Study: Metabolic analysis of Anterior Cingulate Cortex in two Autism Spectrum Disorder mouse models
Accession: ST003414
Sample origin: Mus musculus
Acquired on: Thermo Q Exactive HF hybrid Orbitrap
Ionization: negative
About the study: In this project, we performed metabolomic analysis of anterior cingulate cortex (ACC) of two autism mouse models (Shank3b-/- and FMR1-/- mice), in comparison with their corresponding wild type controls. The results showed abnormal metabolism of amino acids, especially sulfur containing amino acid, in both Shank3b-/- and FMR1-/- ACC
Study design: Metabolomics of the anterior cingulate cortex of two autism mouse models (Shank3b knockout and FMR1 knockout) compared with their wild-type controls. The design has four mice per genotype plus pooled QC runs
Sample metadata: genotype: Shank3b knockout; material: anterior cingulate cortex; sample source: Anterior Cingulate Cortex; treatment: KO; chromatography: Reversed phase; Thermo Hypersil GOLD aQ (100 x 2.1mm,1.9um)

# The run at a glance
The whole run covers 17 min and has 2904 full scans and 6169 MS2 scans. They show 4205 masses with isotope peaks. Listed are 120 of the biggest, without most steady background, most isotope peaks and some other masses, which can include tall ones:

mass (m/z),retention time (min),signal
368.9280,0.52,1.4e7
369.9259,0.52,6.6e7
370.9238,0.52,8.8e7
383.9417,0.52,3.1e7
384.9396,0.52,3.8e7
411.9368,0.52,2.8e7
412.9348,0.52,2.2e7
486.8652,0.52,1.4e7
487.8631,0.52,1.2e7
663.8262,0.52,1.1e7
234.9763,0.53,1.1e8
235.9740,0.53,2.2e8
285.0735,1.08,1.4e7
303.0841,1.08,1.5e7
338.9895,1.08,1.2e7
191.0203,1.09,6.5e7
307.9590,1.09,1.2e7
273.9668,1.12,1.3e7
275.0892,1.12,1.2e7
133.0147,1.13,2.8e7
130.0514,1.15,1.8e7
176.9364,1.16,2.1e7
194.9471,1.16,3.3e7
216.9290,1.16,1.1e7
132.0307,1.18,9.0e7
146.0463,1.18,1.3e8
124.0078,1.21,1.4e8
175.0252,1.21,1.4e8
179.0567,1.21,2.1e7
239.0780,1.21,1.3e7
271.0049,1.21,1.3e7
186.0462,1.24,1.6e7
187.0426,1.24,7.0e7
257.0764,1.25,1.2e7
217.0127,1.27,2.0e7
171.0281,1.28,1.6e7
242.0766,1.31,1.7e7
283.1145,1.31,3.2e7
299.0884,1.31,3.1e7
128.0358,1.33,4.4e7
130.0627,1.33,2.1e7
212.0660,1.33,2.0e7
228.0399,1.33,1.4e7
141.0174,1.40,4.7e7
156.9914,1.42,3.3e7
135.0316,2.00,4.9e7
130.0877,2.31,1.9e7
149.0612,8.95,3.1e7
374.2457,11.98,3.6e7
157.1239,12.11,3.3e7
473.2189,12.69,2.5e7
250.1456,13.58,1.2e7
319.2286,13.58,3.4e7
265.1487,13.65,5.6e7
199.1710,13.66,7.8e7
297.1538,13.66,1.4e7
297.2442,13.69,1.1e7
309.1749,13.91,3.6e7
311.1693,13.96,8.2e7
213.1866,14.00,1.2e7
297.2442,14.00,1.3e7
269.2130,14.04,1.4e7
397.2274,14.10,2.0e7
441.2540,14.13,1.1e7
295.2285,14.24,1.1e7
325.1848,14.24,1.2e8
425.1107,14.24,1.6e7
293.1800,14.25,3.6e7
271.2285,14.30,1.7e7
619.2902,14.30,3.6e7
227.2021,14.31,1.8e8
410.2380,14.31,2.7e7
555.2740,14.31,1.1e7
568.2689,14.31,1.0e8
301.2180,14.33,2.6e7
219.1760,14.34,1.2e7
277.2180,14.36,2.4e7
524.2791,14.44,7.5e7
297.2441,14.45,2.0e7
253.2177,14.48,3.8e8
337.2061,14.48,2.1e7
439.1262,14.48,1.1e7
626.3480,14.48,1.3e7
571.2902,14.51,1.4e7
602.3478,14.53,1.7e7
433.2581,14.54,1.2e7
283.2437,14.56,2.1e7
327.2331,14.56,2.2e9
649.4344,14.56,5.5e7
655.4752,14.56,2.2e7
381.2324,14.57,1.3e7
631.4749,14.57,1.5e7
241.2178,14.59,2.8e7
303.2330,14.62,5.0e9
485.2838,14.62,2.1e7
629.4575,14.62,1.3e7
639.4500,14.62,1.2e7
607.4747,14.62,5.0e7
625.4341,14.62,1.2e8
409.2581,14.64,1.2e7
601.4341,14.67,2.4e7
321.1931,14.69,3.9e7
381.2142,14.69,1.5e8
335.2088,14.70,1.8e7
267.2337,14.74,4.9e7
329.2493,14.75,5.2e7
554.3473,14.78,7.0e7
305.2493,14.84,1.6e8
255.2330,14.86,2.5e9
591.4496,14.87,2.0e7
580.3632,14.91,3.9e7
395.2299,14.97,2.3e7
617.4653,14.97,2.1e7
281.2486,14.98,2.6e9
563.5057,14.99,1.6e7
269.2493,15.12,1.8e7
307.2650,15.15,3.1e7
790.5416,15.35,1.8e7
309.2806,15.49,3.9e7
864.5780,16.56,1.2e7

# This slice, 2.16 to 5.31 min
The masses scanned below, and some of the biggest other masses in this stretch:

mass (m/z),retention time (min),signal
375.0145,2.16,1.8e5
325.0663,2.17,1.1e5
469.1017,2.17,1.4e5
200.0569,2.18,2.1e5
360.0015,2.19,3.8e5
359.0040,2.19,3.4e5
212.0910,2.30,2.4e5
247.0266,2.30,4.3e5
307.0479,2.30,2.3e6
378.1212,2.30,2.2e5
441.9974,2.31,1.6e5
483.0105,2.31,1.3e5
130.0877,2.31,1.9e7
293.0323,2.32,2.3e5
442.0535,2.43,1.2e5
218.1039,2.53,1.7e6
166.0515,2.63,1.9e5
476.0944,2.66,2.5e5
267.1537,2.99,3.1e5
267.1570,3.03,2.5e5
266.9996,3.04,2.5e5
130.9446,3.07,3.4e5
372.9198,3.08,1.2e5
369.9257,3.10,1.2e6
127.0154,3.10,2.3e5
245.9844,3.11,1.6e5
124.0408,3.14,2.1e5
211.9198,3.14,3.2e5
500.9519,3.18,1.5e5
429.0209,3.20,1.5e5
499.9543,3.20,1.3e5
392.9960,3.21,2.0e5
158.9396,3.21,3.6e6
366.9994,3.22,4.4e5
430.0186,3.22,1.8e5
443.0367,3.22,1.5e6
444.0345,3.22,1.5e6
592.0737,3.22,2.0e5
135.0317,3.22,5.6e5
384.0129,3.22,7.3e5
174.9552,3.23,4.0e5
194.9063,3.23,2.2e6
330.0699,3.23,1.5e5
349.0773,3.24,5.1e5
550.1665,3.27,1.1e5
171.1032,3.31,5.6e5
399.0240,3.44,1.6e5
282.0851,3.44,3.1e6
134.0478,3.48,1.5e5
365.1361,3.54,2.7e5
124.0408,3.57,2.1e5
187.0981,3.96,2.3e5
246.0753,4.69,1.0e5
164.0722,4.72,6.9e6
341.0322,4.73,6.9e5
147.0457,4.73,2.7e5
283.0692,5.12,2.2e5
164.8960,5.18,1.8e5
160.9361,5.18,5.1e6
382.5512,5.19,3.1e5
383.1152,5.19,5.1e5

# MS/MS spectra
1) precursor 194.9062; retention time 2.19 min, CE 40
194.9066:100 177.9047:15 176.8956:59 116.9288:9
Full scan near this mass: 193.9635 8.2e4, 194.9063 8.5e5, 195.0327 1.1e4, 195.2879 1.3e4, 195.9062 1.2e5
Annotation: Reads as inorganic or metal-containing ion.

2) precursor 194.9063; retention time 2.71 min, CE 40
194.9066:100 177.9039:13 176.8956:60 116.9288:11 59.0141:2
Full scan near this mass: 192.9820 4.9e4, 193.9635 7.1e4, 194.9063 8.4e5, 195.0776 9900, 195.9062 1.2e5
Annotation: Reads as inorganic or metal-containing ion.

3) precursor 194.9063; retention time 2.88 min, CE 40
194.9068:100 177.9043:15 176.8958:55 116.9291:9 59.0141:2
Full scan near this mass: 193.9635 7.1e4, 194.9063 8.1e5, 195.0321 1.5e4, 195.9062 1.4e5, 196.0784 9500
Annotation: Reads as inorganic or metal-containing ion.

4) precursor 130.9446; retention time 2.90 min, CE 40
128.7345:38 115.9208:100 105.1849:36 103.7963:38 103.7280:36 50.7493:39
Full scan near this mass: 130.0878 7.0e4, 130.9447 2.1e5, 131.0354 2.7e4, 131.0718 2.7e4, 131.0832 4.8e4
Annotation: Reads as inorganic or metal-containing ion. This scan alone may not settle the call.

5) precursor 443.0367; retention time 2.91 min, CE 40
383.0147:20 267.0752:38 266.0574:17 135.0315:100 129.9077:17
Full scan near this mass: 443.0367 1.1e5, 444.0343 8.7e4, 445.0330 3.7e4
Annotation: Losses from the precursor: C2H4O2 to 383.0147.

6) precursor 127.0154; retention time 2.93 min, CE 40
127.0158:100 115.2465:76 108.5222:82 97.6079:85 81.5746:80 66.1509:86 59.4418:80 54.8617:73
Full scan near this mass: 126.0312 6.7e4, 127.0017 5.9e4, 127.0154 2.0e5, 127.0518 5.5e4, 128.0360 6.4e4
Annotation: Tentative composition C4H3N2O3-. This scan alone may not settle the call. Much of the strong signal is not assigned to this ion. The spectrum may be mixed.

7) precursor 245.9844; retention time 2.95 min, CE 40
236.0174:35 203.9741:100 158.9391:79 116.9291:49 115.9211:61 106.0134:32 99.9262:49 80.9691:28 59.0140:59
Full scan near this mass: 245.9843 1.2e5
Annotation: Reads as inorganic or metal-containing ion.

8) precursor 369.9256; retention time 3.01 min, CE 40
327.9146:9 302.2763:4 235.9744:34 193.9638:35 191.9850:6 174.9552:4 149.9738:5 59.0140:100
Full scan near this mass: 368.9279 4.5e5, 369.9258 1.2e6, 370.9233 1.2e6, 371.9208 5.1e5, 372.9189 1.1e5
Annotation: Reads as inorganic or metal-containing ion.

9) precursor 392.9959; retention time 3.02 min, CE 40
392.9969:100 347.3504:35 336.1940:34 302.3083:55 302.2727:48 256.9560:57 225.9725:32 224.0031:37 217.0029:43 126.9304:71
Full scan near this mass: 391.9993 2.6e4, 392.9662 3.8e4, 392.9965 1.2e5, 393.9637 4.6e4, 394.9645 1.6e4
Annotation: Reads as inorganic or metal-containing ion. This scan alone may not settle the call.

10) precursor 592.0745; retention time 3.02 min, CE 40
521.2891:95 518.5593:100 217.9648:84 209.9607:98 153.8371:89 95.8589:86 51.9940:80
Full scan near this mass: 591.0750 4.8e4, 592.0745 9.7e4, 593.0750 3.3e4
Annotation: Reads as inorganic or metal-containing ion.

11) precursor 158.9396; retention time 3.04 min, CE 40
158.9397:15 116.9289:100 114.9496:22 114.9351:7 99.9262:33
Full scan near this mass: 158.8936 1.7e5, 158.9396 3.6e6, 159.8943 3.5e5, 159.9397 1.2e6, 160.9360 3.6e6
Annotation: Reads as inorganic or metal-containing ion.

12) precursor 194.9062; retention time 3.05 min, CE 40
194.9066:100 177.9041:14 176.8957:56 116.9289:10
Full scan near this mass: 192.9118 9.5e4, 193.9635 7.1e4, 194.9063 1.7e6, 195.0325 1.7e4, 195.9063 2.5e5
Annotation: Reads as inorganic or metal-containing ion.

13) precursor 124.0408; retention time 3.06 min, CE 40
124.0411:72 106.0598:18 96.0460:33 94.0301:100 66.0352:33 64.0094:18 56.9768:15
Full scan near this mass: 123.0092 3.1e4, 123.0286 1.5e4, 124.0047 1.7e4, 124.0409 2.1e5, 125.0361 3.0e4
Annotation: Ion C6H6NO2-, likely [M-H]- of C6H7NO2; structure open.
Possible structures for C6H7NO2 [M-H]- (probability):
- 5-(hydroxymethyl)-1H-pyrrole-2-carbaldehyde, O=Cc1ccc(CO)[nH]1 (24%)
- 4-(hydroxymethyl)-1H-pyrrole-2-carbaldehyde, O=Cc1cc(CO)c[nH]1 (13%)
- 3-(hydroxymethyl)-1H-pyrrole-2-carbaldehyde, O=Cc1[nH]ccc1CO (9%)
- not listed (54%)
Peak formulas, by exact mass:
- 124.0411 C6H6NO2- precursor
- 96.0460 C5H6NO-
- 94.0301 C5H4NO-
- 66.0352 C4H4N-

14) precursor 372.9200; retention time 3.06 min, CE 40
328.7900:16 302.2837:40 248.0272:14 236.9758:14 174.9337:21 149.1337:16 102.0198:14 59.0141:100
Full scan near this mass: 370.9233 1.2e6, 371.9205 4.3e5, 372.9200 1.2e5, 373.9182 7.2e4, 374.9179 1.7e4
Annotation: Unassigned.

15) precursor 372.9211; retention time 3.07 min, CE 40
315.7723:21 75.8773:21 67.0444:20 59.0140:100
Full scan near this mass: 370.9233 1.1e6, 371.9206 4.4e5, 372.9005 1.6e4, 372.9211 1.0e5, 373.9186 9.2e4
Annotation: Tentative composition C12H6BrO9-.

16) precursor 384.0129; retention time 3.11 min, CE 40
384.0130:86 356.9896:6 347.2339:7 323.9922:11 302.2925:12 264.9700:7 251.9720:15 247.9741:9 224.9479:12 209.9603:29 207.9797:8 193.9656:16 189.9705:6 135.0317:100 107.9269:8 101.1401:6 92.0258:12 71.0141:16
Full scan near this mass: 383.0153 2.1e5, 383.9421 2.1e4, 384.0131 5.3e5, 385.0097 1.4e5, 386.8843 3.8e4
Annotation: Losses from the precursor: C2H4O2 to 323.9922.

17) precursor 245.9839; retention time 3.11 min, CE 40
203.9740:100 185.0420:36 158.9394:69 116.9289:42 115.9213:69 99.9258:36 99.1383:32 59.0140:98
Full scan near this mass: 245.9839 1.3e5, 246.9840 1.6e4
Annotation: Reads as inorganic or metal-containing ion.

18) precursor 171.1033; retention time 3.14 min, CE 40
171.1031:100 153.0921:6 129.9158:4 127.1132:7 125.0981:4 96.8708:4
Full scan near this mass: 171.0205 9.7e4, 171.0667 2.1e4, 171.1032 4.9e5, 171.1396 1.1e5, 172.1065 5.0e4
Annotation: Composition C9H15O3-; not identified further.
Peak formulas, by exact mass:
- 171.1031 C9H15O3- precursor
- 153.0921 C9H13O2-
- 127.1132 C8H15O-
- 125.0981 C8H13O-

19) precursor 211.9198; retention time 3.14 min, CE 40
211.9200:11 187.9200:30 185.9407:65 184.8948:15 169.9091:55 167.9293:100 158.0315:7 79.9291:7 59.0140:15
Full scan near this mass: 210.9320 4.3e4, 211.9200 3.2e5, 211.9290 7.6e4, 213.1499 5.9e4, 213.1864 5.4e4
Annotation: Reads as inorganic or metal-containing ion.

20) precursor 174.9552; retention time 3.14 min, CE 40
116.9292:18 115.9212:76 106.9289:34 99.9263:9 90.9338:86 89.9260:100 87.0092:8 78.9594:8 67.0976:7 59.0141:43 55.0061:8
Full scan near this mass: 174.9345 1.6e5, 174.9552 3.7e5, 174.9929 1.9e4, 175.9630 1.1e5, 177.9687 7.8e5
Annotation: Reads as inorganic or metal-containing ion.

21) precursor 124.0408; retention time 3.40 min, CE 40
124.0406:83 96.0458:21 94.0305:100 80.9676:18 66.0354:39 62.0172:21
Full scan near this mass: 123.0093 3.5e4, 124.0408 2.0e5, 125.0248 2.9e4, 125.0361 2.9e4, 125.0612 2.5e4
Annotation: Ion C6H6NO2-, likely [M-H]- of C6H7NO2; structure open. Likely class: Organooxygen compounds.
Possible structures for C6H7NO2 [M-H]- (probability):
- 5-(hydroxymethyl)-1H-pyrrole-2-carbaldehyde, O=Cc1ccc(CO)[nH]1 (24%)
- 4-(hydroxymethyl)-1H-pyrrole-2-carbaldehyde, O=Cc1cc(CO)c[nH]1 (13%)
- 3-(hydroxymethyl)-1H-pyrrole-2-carbaldehyde, O=Cc1[nH]ccc1CO (9%)
- not listed (54%)
Peak formulas, by exact mass:
- 124.0406 C6H6NO2- precursor
- 96.0458 C5H6NO-
- 94.0305 C5H4NO-
- 66.0354 C4H4N-

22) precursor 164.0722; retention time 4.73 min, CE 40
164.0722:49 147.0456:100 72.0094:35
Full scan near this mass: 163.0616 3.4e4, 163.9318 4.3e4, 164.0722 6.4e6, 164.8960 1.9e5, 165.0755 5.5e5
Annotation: Composition C9H10NO2-; not identified further. Likely class: Carboxylic acids and derivatives.
Peak formulas, by exact mass:
- 164.0722 C9H10NO2- precursor
- 147.0456 C9H7O2-
- 72.0094 C2H2NO2-

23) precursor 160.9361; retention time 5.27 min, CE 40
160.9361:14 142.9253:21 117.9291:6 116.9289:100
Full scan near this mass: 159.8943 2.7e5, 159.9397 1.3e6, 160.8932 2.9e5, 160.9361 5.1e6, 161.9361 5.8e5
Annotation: Reads as inorganic or metal-containing ion.

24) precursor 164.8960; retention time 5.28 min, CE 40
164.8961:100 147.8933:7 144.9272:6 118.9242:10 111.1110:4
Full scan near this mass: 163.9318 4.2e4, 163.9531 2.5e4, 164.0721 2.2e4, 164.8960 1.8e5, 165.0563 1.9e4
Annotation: Reads as inorganic or metal-containing ion.

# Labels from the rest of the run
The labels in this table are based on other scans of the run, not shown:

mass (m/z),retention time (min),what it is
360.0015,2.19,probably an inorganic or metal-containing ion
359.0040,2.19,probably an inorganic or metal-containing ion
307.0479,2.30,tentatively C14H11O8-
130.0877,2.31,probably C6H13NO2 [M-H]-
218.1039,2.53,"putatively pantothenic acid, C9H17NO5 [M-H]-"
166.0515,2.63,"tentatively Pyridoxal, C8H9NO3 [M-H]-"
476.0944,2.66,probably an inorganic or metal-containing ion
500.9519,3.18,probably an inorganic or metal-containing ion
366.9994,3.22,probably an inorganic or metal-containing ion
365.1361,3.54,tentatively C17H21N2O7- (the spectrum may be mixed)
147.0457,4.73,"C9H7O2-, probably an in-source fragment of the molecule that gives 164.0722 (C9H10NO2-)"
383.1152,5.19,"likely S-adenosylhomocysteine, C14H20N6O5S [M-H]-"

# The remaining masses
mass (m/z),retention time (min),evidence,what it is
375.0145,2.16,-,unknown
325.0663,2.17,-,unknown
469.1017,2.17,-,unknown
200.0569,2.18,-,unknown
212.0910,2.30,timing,probably [M-H+CH3COONa]- of the molecule that gives 130.0877 (C6H13NO2)
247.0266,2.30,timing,probably [M-H]- of the molecule that gives 307.0479 (tentatively C12H8O6)
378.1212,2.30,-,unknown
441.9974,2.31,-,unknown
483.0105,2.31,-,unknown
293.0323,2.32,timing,probably [M+HCOO]- of the molecule that gives 307.0479 (tentatively C12H8O6)
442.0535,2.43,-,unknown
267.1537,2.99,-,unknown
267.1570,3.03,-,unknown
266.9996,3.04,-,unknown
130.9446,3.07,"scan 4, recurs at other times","probably an inorganic or metal-containing ion (perhaps background, or a peak's tail)"
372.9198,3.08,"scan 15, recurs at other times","tentatively C12H6BrO9- (perhaps background, or a peak's tail)"
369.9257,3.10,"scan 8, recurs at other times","probably an inorganic or metal-containing ion (perhaps background, or a peak's tail)"
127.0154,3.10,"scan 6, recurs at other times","tentatively C4H3N2O3- (the spectrum may be mixed) (perhaps background, or a peak's tail)"
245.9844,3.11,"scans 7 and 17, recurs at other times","probably an inorganic or metal-containing ion (perhaps background, or a peak's tail)"
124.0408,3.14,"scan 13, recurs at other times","probably C6H7NO2 [M-H]- (perhaps background, or a peak's tail)"
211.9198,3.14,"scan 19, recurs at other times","probably an inorganic or metal-containing ion (perhaps background, or a peak's tail)"
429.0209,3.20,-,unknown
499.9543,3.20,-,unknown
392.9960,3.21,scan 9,probably an inorganic or metal-containing ion
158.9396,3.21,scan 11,probably an inorganic or metal-containing ion
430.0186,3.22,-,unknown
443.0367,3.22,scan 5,unknown
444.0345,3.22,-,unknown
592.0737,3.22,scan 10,probably an inorganic or metal-containing ion
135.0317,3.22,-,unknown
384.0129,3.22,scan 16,unknown
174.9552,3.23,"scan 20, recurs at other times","probably an inorganic or metal-containing ion (perhaps background, or a peak's tail)"
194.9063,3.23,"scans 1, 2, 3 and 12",probably an inorganic or metal-containing ion
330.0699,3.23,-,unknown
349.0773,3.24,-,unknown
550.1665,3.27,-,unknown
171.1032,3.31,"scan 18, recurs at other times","C9H15O3- (perhaps background, or a peak's tail)"
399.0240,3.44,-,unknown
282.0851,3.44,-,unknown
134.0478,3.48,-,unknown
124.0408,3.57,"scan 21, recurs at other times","probably C6H7NO2 [M-H]- (perhaps background, or a peak's tail)"
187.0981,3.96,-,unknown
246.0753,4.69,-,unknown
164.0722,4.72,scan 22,C9H10NO2-
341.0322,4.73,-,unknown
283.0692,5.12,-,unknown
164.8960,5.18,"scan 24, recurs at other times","probably an inorganic or metal-containing ion (perhaps background, or a peak's tail)"
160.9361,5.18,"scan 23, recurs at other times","probably an inorganic or metal-containing ion (perhaps background, or a peak's tail)"
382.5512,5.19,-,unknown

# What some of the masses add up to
- At 2.30 min, 3 masses probably come from one molecule, C12H8O6: 307.0479 [M+CH3COO]-, 247.0266 [M-H]- and 293.0323 [M+HCOO]-.
- At 2.31 min, 2 masses probably come from one molecule, C6H13NO2: 130.0877 [M-H]- and 212.0910 [M-H+CH3COONa]-.